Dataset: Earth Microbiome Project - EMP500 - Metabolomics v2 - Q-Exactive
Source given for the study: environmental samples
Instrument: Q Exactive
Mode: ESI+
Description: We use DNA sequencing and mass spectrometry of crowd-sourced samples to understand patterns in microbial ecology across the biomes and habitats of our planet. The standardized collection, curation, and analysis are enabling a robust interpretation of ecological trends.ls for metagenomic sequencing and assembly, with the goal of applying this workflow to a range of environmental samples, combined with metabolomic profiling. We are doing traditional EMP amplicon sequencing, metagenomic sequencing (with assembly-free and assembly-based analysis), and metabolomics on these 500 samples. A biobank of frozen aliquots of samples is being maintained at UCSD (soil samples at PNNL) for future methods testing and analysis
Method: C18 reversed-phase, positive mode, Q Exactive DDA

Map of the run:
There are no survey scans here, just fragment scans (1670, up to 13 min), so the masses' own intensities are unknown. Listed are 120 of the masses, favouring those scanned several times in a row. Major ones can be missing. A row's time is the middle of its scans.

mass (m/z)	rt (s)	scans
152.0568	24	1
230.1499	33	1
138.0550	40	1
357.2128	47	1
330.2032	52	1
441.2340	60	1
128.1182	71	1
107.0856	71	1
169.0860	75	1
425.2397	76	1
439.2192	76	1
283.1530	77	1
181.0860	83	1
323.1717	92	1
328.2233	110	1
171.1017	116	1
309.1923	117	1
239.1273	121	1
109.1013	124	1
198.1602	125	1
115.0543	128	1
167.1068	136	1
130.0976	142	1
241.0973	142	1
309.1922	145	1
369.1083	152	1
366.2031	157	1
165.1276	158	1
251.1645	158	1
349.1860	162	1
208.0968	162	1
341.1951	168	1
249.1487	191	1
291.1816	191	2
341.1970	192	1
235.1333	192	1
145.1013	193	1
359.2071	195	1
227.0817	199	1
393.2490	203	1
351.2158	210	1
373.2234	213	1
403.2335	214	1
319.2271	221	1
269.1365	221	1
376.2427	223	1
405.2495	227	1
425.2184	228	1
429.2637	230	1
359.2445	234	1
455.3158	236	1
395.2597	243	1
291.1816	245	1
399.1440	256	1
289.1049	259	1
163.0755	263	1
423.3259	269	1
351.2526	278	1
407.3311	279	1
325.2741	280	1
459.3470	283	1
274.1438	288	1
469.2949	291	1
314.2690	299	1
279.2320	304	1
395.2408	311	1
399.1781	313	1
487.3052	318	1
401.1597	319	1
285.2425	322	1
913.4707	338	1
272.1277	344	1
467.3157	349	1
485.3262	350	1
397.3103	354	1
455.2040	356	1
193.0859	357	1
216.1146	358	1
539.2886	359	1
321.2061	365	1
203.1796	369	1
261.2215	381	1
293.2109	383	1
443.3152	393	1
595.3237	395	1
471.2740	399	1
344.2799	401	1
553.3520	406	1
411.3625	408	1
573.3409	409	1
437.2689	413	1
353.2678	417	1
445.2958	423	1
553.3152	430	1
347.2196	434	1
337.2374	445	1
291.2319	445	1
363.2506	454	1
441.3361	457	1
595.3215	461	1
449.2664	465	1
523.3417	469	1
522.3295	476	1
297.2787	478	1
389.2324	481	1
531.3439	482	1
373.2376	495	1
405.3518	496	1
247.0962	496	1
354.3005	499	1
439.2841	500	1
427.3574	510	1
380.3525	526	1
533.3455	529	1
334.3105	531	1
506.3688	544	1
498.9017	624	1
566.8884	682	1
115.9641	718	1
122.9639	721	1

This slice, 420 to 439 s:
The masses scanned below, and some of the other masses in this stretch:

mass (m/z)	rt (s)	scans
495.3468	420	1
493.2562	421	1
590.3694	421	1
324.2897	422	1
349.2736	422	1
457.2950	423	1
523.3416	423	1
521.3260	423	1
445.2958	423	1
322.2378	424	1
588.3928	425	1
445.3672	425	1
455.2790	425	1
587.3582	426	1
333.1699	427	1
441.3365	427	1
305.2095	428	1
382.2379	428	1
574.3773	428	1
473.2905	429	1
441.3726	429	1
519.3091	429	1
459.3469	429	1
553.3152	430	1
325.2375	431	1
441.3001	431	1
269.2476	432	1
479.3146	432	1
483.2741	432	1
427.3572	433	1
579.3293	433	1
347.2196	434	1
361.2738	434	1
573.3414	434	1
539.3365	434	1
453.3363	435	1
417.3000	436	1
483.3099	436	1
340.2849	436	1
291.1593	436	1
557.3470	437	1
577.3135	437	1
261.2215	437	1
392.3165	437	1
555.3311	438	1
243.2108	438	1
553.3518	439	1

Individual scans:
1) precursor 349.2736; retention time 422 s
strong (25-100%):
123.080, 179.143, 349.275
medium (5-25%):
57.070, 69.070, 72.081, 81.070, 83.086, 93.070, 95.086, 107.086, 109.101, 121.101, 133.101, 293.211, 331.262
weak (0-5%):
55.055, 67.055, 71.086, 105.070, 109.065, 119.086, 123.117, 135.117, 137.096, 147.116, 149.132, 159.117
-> Ion formula C22H37O3+; adduct and structure open. (p = 0.96).
Chance of each structure for C22H36O3 [M+H]+:
- 12,15-Epoxy-13,14-dimethyleicosa-10,12,14-trienoic acid, CCCCCc1oc(C=CCCCCCCCCC(=O)O)c(C)c1C, p=16%
- not listed, p=84%
Peaks:
- 349.275 precursor
- 293.211 C18H29O3+
- 179.143 C12H19O+
- 159.117 C12H15+
- 149.132 C11H17+
- 137.096 C9H13O+
- 123.080 C8H11O+
- 119.086 C9H11+
- 109.101 C8H13+
- 109.065 C7H9O+
- 107.086 C8H11+
- 105.070 C8H9+
- 95.086 C7H11+
- 93.070 C7H9+
- 83.086 C6H11+
- 81.070 C6H9+
- 71.086 C5H11+
- 69.070 C5H9+
- 67.055 C5H7+
- 57.070 C4H9+
- 55.055 C4H7+

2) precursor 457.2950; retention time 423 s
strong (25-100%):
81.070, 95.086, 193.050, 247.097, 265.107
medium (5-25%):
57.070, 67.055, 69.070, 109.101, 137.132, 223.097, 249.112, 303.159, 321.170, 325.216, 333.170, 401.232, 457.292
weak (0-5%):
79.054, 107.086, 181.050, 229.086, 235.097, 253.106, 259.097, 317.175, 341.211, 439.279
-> Ion formula C28H41O5+; adduct and structure open. (p = 0.99).
Peaks:
- 457.292 precursor
- 401.232 C24H33O5+
- 333.170 C19H25O5+
- 325.216 C22H29O2+
- 321.170 C18H25O5+
- 303.159 C18H23O4+
- 265.107 C14H17O5+
- 249.112 C14H17O4+
- 247.097 C14H15O4+
- 235.097 C13H15O4+
- 229.086 C14H13O3+
- 223.097 C12H15O4+
- 193.050 C10H9O4+
- 181.050 C9H9O4+
- 137.132 C10H17+
- 109.101 C8H13+
- 95.086 C7H11+
- 81.070 C6H9+
- 69.070 C5H9+
- 67.055 C5H7+
- 57.070 C4H9+

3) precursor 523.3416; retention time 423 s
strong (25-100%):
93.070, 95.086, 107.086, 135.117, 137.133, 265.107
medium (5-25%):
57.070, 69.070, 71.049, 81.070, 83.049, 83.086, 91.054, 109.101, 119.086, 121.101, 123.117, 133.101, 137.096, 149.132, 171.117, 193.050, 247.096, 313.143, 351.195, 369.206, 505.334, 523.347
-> Ion formula probably C33H47O5+. (p = 0.65).
Peaks:
- 523.347 precursor
- 369.206 C23H29O4+
- 351.195 C23H27O3+
- 313.143 C19H21O4+
- 265.107 C14H17O5+
- 247.096 C14H15O4+
- 193.050 C10H9O4+
- 171.117 C13H15+
- 149.132 C11H17+
- 137.133 C10H17+
- 137.096 C9H13O+
- 119.086 C9H11+
- 109.101 C8H13+
- 107.086 C8H11+
- 95.086 C7H11+
- 93.070 C7H9+
- 91.054 C7H7+
- 83.086 C6H11+
- 83.049 C5H7O+
- 81.070 C6H9+
- 71.049 C4H7O+
- 69.070 C5H9+
- 57.070 C4H9+

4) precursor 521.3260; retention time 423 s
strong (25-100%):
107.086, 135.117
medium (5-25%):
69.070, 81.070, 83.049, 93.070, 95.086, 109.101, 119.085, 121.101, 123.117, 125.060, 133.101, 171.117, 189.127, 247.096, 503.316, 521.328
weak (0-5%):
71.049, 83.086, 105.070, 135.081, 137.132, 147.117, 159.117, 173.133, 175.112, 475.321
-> Formula only (level 4): ion C33H45O5+; adduct uncertain.
Peaks:
- 521.328 precursor
- 503.316 C33H43O4+
- 475.321 C32H43O3+
- 247.096 C14H15O4+
- 189.127 C13H17O+
- 175.112 C12H15O+
- 173.133 C13H17+
- 171.117 C13H15+
- 159.117 C12H15+
- 137.132 C10H17+
- 135.081 C9H11O+
- 125.060 C7H9O2+
- 119.085 C9H11+
- 109.101 C8H13+
- 107.086 C8H11+
- 105.070 C8H9+
- 95.086 C7H11+
- 93.070 C7H9+
- 83.086 C6H11+
- 83.049 C5H7O+
- 81.070 C6H9+
- 71.049 C4H7O+
- 69.070 C5H9+

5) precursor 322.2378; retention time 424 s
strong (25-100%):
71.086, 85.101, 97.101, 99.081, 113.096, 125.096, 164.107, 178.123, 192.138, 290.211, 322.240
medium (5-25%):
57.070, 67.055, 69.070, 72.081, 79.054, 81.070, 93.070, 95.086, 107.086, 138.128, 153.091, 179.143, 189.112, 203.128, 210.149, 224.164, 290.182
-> Neutral losses: CH4O to 290.211. Candidate ion formulas, none certain: C19H32NO3+, score 0.90. The first would be C19H31NO3 as [M+H]+. Assuming C19H32NO3+: assigned ions: 290.211 C18H28NO2+, 224.164 C13H22NO2+, 210.149 C12H20NO2+, 192.138 C12H18NO+, 179.143 C12H19O+, 178.123 C11H16NO+, 164.107 C10H14NO+, 153.091 C9H13O2+, 138.128 C9H16N+, 125.096 C8H13O+, 113.096 C7H13O+, 107.086 C8H11+, 99.081 C6H11O+, 97.101 C7H13+, 95.086 C7H11+, 93.070 C7H9+, 85.101 C6H13+, 81.070 C6H9+, 79.054 C6H7+, 72.081 C4H10N+, 71.086 C5H11+, 69.070 C5H9+, 67.055 C5H7+, 57.070 C4H9+.

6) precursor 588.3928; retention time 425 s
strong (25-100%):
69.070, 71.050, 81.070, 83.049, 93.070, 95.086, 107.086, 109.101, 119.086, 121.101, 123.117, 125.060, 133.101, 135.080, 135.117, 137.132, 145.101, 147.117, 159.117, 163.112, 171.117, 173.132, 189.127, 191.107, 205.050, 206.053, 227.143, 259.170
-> Fragments with one fitting formula: 173.132 C13H17+, 171.117 C13H15+, 163.112 C11H15O+, 159.117 C12H15+, 145.101 C11H13+, 137.132 C10H17+, 135.080 C9H11O+, 125.060 C7H9O2+, 119.086 C9H11+, 109.101 C8H13+, 107.086 C8H11+, 95.086 C7H11+, 93.070 C7H9+, 83.049 C5H7O+, 81.070 C6H9+, 71.050 C4H7O+, 69.070 C5H9+. Candidate ion formulas, none certain: C31H58NO7S+, score 0.12.

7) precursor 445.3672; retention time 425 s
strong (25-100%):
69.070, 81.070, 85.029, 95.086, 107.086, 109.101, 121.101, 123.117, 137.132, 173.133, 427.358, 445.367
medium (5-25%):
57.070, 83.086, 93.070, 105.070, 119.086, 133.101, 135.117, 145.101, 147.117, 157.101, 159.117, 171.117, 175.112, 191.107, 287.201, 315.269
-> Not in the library, but it fragments like Ergosterol peroxide (CC(C)C(C)C=CC(C)C1CCC2C1(C)CCC1C23C=CC2(CC(O)CCC12C)OO3) offset by +16.0313 = +CH4. So [M+H]+ of C29H48O3. Treat the relationship as a lead only.
Peaks:
- 445.367 precursor
- 427.358 C29H47O2+
- 191.107 C12H15O2+
- 175.112 C12H15O+
- 173.133 C13H17+
- 171.117 C13H15+
- 159.117 C12H15+
- 157.101 C12H13+
- 145.101 C11H13+
- 137.132 C10H17+
- 119.086 C9H11+
- 109.101 C8H13+
- 107.086 C8H11+
- 105.070 C8H9+
- 95.086 C7H11+
- 93.070 C7H9+
- 83.086 C6H11+
- 81.070 C6H9+
- 69.070 C5H9+
- 57.070 C4H9+

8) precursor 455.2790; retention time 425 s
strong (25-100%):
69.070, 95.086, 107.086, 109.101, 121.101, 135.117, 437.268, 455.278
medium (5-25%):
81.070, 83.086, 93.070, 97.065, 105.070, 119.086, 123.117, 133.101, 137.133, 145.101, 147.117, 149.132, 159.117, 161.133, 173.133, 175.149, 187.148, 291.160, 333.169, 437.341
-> Ion formula probably C28H39O5+. This ion alone may not settle the call. (p = 0.74).
Peaks:
- 455.278 precursor
- 437.268 C28H37O4+
- 333.169 C19H25O5+
- 291.160 C17H23O4+
- 187.148 C14H19+
- 175.149 C13H19+
- 173.133 C13H17+
- 161.133 C12H17+
- 159.117 C12H15+
- 149.132 C11H17+
- 145.101 C11H13+
- 137.133 C10H17+
- 119.086 C9H11+
- 109.101 C8H13+
- 107.086 C8H11+
- 105.070 C8H9+
- 97.065 C6H9O+
- 95.086 C7H11+
- 93.070 C7H9+
- 83.086 C6H11+
- 81.070 C6H9+
- 69.070 C5H9+

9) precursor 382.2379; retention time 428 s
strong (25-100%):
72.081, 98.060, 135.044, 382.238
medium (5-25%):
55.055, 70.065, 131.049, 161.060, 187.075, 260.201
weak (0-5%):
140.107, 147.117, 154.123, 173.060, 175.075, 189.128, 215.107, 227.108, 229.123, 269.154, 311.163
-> Tentatively O=C(C=CC=CCCCCCCC=Cc1ccc2c(c1)OCO2)N1CCCC1 or a related isomer (C24H31NO3, [M+H]+). (p = 0.56). Likely class: Benzodioxoles.
Peaks:
- 382.238 precursor
- 260.201 C17H26NO+
- 187.075 C12H11O2+
- 175.075 C11H11O2+
- 161.060 C10H9O2+
- 154.123 C9H16NO+
- 140.107 C8H14NO+
- 135.044 C8H7O2+
- 131.049 C9H7O+
- 98.060 C5H8NO+
- 72.081 C4H10N+
- 70.065 C4H8N+
- 55.055 C4H7+

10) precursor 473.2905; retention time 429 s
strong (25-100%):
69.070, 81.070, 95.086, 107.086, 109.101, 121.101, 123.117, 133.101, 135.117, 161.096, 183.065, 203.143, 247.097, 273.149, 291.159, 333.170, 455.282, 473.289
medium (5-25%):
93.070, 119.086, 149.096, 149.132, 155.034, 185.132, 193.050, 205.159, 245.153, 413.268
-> Ion formula probably C28H41O6+. (p = 0.80).
Peaks:
- 473.289 precursor
- 413.268 C26H37O4+
- 333.170 C19H25O5+
- 291.159 C17H23O4+
- 273.149 C17H21O3+
- 247.097 C14H15O4+
- 245.153 C16H21O2+
- 205.159 C14H21O+
- 203.143 C14H19O+
- 193.050 C10H9O4+
- 185.132 C14H17+
- 183.065 C9H11O4+
- 161.096 C11H13O+
- 155.034 C7H7O4+
- 149.132 C11H17+
- 149.096 C10H13O+
- 119.086 C9H11+
- 109.101 C8H13+
- 107.086 C8H11+
- 95.086 C7H11+
- 93.070 C7H9+
- 81.070 C6H9+
- 69.070 C5H9+

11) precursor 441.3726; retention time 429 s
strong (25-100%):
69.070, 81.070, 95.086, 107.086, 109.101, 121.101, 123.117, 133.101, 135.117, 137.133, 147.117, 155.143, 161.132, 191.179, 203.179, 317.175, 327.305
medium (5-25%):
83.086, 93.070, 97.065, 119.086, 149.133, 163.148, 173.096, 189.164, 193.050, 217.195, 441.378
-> Likely formula C30H48O2 ([M+H]+, ion C30H49O2+). (p = 0.81). Likely class: Prenol lipids.
Chance of each structure for C30H48O2 [M+H]+:
- allobetulone, CC1(C)CCC23CCC4(C)C(CCC5C6(C)CCC(=O)C(C)(C)C6CCC54C)C2C1OC3, p=8%
- Canophyllal, CC1C(=O)CCC2C1(C)CCC1C2(C)CCC2(C)C3CC(C)(C)CCC3(C=O)CCC12C, p=6%
- not listed, p=86%
Peaks:
- 441.378 precursor
- 327.305 C24H39+
- 217.195 C16H25+
- 203.179 C15H23+
- 191.179 C14H23+
- 189.164 C14H21+
- 173.096 C12H13O+
- 163.148 C12H19+
- 161.132 C12H17+
- 155.143 C10H19O+
- 149.133 C11H17+
- 137.133 C10H17+
- 119.086 C9H11+
- 109.101 C8H13+
- 107.086 C8H11+
- 97.065 C6H9O+
- 95.086 C7H11+
- 93.070 C7H9+
- 83.086 C6H11+
- 81.070 C6H9+
- 69.070 C5H9+

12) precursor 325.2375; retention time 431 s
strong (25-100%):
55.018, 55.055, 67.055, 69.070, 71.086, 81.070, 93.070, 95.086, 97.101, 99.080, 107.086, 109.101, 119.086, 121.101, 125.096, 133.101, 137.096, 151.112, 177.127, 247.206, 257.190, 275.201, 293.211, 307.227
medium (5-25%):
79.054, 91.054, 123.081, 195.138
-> Likely formula C19H32O4 ([M+H]+, ion C19H33O4+). (p = 0.95). Likely class: Fatty Acyls.
Peaks:
- 307.227 C19H31O3+
- 293.211 C18H29O3+
- 275.201 C18H27O2+
- 257.190 C18H25O+
- 247.206 C17H27O+
- 195.138 C12H19O2+
- 177.127 C12H17O+
- 151.112 C10H15O+
- 137.096 C9H13O+
- 125.096 C8H13O+
- 123.081 C8H11O+
- 119.086 C9H11+
- 109.101 C8H13+
- 107.086 C8H11+
- 99.080 C6H11O+
- 97.101 C7H13+
- 95.086 C7H11+
- 93.070 C7H9+
- 91.054 C7H7+
- 81.070 C6H9+
- 79.054 C6H7+
- 71.086 C5H11+
- 69.070 C5H9+
- 67.055 C5H7+
- 55.055 C4H7+
- 55.018 C3H3O+

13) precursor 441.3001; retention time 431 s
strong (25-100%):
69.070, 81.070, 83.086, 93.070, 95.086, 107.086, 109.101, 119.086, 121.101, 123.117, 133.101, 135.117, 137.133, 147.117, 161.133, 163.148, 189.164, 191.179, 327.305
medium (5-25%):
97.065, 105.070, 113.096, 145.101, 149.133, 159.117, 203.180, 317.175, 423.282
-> Level 3: related to the [M+H-H2O]+ ion of 3-O-acetyl-11-hydroxy-beta-boswellic acid, CC(=O)OC1CCC2(C)C(CCC3(C)C2C(O)C=C2C4C(C)C(C)CCC4(C)CCC23C)C1(C)C(=O)O, with -C4H8 (-56.0626 Da). That gives C28H41O4+. Treat the relationship as a lead only.
Peaks:
- 203.180 C15H23+
- 191.179 C14H23+
- 189.164 C14H21+
- 163.148 C12H19+
- 161.133 C12H17+
- 159.117 C12H15+
- 149.133 C11H17+
- 145.101 C11H13+
- 137.133 C10H17+
- 119.086 C9H11+
- 109.101 C8H13+
- 107.086 C8H11+
- 105.070 C8H9+
- 95.086 C7H11+
- 93.070 C7H9+
- 81.070 C6H9+
- 69.070 C5H9+

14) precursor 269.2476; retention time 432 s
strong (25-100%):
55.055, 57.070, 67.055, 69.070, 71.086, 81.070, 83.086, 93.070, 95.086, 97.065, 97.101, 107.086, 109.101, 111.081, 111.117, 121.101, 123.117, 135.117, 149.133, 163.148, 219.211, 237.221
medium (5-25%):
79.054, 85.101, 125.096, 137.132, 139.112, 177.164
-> Ion formula C17H33O2+; adduct and structure open. (p = 1.00). Likely class: Fatty Acyls.
Chance of each structure for C17H34O3 [M+H-H2O]+:
- methyl 7-hydroxyhexadecanoate, CCCCCCCCCC(O)CCCCCC(=O)OC, p=7%
- methyl 10-hydroxyhexadecanoate, CCCCCCC(O)CCCCCCCCC(=O)OC, p=7%
- methyl 8-hydroxyhexadecanoate, CCCCCCCCC(O)CCCCCCC(=O)OC, p=6%
- methyl 6-hydroxyhexadecanoate, CCCCCCCCCCC(O)CCCCC(=O)OC, p=5%
- methyl 9-hydroxyhexadecanoate, CCCCCCCC(O)CCCCCCCC(=O)OC, p=3%
- not listed, p=72%
Peaks:
- 237.221 C16H29O+
- 219.211 C16H27+
- 139.112 C9H15O+
- 137.132 C10H17+
- 125.096 C8H13O+
- 111.117 C8H15+
- 111.081 C7H11O+
- 109.101 C8H13+
- 107.086 C8H11+
- 97.101 C7H13+
- 97.065 C6H9O+
- 95.086 C7H11+
- 93.070 C7H9+
- 85.101 C6H13+
- 83.086 C6H11+
- 81.070 C6H9+
- 79.054 C6H7+
- 71.086 C5H11+
- 69.070 C5H9+
- 67.055 C5H7+
- 57.070 C4H9+
- 55.055 C4H7+

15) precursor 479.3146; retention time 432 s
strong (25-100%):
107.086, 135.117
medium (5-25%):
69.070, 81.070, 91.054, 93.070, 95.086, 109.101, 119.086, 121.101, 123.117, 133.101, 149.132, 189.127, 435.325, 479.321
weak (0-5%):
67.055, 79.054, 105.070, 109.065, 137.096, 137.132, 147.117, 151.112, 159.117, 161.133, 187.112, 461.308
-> Ion formula probably C29H44NaO4+. This ion alone may not settle the call. (p = 0.63).
Peaks:
- 189.127 C13H17O+
- 187.112 C13H15O+
- 159.117 C12H15+
- 151.112 C10H15O+
- 149.132 C11H17+
- 137.132 C10H17+
- 137.096 C9H13O+
- 119.086 C9H11+
- 109.101 C8H13+
- 107.086 C8H11+
- 105.070 C8H9+
- 95.086 C7H11+
- 93.070 C7H9+
- 91.054 C7H7+
- 81.070 C6H9+
- 69.070 C5H9+
- 67.055 C5H7+

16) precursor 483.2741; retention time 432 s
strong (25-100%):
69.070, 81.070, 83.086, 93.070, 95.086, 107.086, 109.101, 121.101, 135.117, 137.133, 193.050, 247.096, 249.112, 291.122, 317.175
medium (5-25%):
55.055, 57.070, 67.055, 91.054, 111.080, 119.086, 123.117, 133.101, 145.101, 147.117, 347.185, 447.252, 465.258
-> Neutral losses: 2 H2O to 447.252. Candidate ion formulas, none certain: C29H39O6+, score 0.89. Assuming C29H39O6+: fragments: 447.252 C29H35O4+, 347.185 C20H27O5+, 317.175 C19H25O4+, 291.122 C16H19O5+, 249.112 C14H17O4+, 247.096 C14H15O4+, 193.050 C10H9O4+, 145.101 C11H13+, 137.133 C10H17+, 119.086 C9H11+, 111.080 C7H11O+, 109.101 C8H13+, 107.086 C8H11+, 95.086 C7H11+, 93.070 C7H9+, 91.054 C7H7+, 83.086 C6H11+, 81.070 C6H9+, 69.070 C5H9+, 67.055 C5H7+, 57.070 C4H9+, 55.055 C4H7+.

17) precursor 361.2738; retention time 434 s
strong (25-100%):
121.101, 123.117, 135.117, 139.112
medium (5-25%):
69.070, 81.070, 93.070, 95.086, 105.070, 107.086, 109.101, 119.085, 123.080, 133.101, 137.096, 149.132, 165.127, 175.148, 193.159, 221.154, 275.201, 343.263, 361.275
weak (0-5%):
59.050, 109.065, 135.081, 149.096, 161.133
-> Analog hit: FA 18:4 ethyl ester | [M+H]+ | delta +56.0262 | +C3H4O. Formula C23H36O3, [M+H]+. Treat the relationship as a lead only.
Peaks:
- 361.275 precursor
- 175.148 C13H19+
- 165.127 C11H17O+
- 161.133 C12H17+
- 149.132 C11H17+
- 149.096 C10H13O+
- 139.112 C9H15O+
- 137.096 C9H13O+
- 135.081 C9H11O+
- 123.080 C8H11O+
- 119.085 C9H11+
- 109.101 C8H13+
- 107.086 C8H11+
- 105.070 C8H9+
- 95.086 C7H11+
- 93.070 C7H9+
- 81.070 C6H9+
- 69.070 C5H9+

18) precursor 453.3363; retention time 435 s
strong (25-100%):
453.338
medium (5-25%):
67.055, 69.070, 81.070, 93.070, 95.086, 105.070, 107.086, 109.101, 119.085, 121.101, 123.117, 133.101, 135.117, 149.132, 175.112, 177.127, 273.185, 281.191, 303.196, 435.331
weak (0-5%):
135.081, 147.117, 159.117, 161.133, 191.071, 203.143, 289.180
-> Ion formula C30H45O3+; adduct and structure open. (p = 1.00).
Peaks:
- 453.338 precursor
- 303.196 C19H27O3+
- 289.180 C18H25O3+
- 281.191 C20H25O+
- 273.185 C18H25O2+
- 203.143 C14H19O+
- 191.071 C11H11O3+
- 177.127 C12H17O+
- 175.112 C12H15O+
- 161.133 C12H17+
- 159.117 C12H15+
- 149.132 C11H17+
- 135.081 C9H11O+
- 119.085 C9H11+
- 109.101 C8H13+
- 107.086 C8H11+
- 105.070 C8H9+
- 95.086 C7H11+
- 93.070 C7H9+
- 81.070 C6H9+
- 69.070 C5H9+
- 67.055 C5H7+

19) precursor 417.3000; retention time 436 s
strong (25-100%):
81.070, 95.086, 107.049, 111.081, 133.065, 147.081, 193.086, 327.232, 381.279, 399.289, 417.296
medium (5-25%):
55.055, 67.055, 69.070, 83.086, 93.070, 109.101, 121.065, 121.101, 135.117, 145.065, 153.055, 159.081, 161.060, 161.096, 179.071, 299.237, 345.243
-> Ion formula probably C26H41O4+. (p = 0.85).
Peaks:
- 417.296 precursor
- 399.289 C26H39O3+
- 381.279 C26H37O2+
- 345.243 C22H33O3+
- 327.232 C22H31O2+
- 299.237 C21H31O+
- 193.086 C11H13O3+
- 179.071 C10H11O3+
- 161.096 C11H13O+
- 161.060 C10H9O2+
- 159.081 C11H11O+
- 153.055 C8H9O3+
- 147.081 C10H11O+
- 145.065 C10H9O+
- 133.065 C9H9O+
- 121.065 C8H9O+
- 111.081 C7H11O+
- 109.101 C8H13+
- 107.049 C7H7O+
- 95.086 C7H11+
- 93.070 C7H9+
- 83.086 C6H11+
- 81.070 C6H9+
- 69.070 C5H9+
- 67.055 C5H7+
- 55.055 C4H7+

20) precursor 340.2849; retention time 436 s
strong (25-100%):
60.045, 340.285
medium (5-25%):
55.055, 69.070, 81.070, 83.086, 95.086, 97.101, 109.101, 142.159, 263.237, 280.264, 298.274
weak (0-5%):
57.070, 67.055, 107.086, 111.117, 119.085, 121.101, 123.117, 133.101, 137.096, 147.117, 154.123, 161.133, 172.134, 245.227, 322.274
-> Ion formula C20H38NO3+; adduct and structure open. (p = 1.00).
Peaks:
- 340.285 precursor
- 322.274 C20H36NO2+
- 298.274 C18H36NO2+
- 280.264 C18H34NO+
- 263.237 C18H31O+
- 245.227 C18H29+
- 172.134 C9H18NO2+
- 161.133 C12H17+
- 154.123 C9H16NO+
- 142.159 C9H20N+
- 137.096 C9H13O+
- 119.085 C9H11+
- 111.117 C8H15+
- 109.101 C8H13+
- 107.086 C8H11+
- 97.101 C7H13+
- 95.086 C7H11+
- 83.086 C6H11+
- 81.070 C6H9+
- 69.070 C5H9+
- 67.055 C5H7+
- 60.045 C2H6NO+
- 57.070 C4H9+
- 55.055 C4H7+

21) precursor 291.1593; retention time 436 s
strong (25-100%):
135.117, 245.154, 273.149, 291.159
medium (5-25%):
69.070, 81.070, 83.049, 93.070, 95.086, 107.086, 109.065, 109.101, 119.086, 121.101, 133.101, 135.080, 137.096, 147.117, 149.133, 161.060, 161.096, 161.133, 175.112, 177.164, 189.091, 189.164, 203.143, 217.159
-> Ion formula C17H23O4+; adduct and structure open. (p = 0.98).
Peaks:
- 291.159 precursor
- 273.149 C17H21O3+
- 245.154 C16H21O2+
- 217.159 C15H21O+
- 203.143 C14H19O+
- 189.164 C14H21+
- 189.091 C12H13O2+
- 177.164 C13H21+
- 175.112 C12H15O+
- 161.133 C12H17+
- 161.096 C11H13O+
- 161.060 C10H9O2+
- 149.133 C11H17+
- 137.096 C9H13O+
- 135.080 C9H11O+
- 119.086 C9H11+
- 109.101 C8H13+
- 109.065 C7H9O+
- 107.086 C8H11+
- 95.086 C7H11+
- 93.070 C7H9+
- 83.049 C5H7O+
- 81.070 C6H9+
- 69.070 C5H9+

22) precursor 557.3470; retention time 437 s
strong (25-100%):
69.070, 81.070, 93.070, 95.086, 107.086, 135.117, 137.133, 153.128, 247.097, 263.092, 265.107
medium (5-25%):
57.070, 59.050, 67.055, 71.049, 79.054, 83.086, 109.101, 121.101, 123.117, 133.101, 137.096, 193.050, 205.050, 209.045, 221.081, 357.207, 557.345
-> Ion formula probably C33H49O7+. (p = 0.53).
Peaks:
- 557.345 precursor
- 357.207 C22H29O4+
- 265.107 C14H17O5+
- 263.092 C14H15O5+
- 247.097 C14H15O4+
- 221.081 C12H13O4+
- 209.045 C10H9O5+
- 205.050 C11H9O4+
- 193.050 C10H9O4+
- 153.128 C10H17O+
- 137.133 C10H17+
- 137.096 C9H13O+
- 109.101 C8H13+
- 107.086 C8H11+
- 95.086 C7H11+
- 93.070 C7H9+
- 83.086 C6H11+
- 81.070 C6H9+
- 79.054 C6H7+
- 71.049 C4H7O+
- 69.070 C5H9+
- 67.055 C5H7+
- 59.050 C3H7O+
- 57.070 C4H9+

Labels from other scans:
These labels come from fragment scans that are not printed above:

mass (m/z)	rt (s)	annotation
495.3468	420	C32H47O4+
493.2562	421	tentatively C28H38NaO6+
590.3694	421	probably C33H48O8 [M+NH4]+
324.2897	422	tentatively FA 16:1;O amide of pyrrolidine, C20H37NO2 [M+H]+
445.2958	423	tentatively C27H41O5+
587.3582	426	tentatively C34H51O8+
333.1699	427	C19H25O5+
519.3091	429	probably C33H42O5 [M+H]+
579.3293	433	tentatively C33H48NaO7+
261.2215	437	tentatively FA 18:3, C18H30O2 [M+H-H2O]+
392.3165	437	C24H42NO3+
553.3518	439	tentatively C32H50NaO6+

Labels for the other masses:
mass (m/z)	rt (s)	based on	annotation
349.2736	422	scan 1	C22H37O3+
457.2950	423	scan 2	C28H41O5+
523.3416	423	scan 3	tentatively C33H47O5+
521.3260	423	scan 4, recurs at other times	C33H45O5+ (perhaps background, or a peak's tail)
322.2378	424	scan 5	not assigned
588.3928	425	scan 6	not assigned
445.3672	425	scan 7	probably C29H48O3 [M+H]+
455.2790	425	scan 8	tentatively C28H39O5+
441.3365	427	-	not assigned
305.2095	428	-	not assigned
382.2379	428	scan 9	tentatively O=C(C=CC=CCCCCCCC=Cc1ccc2c(c1)OCO2)N1CCCC1 or an isomer, C24H31NO3 [M+H]+
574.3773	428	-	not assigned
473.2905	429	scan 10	tentatively C28H41O6+
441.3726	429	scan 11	probably C30H48O2 [M+H]+
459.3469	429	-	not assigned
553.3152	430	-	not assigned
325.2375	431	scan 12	probably C19H32O4 [M+H]+
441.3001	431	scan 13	C28H41O4+
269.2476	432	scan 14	C17H33O2+
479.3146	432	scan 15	tentatively C29H44NaO4+
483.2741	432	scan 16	not assigned
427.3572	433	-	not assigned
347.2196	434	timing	probably [M+Na]+ of the molecule that gives 325.2375 (C19H32O4)
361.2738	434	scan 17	probably C23H36O3 [M+H]+
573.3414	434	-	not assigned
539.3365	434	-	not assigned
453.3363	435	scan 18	C30H45O3+
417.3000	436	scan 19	tentatively C26H41O4+
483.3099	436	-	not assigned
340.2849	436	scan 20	C20H38NO3+
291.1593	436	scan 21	C17H23O4+
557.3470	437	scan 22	tentatively C33H49O7+
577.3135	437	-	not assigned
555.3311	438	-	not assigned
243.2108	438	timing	probably [M+H-2H2O]+ of the molecule that gives 261.2215 (tentatively FA 18:3)

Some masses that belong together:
- At 431 s, 2 masses probably come from one molecule, C19H32O4: 325.2375 [M+H]+ and 347.2196 [M+Na]+.
- At 437 s, 2 masses probably come from one molecule, tentatively FA 18:3 (C18H30O2): 261.2215 [M+H-H2O]+ and 243.2108 [M+H-2H2O]+.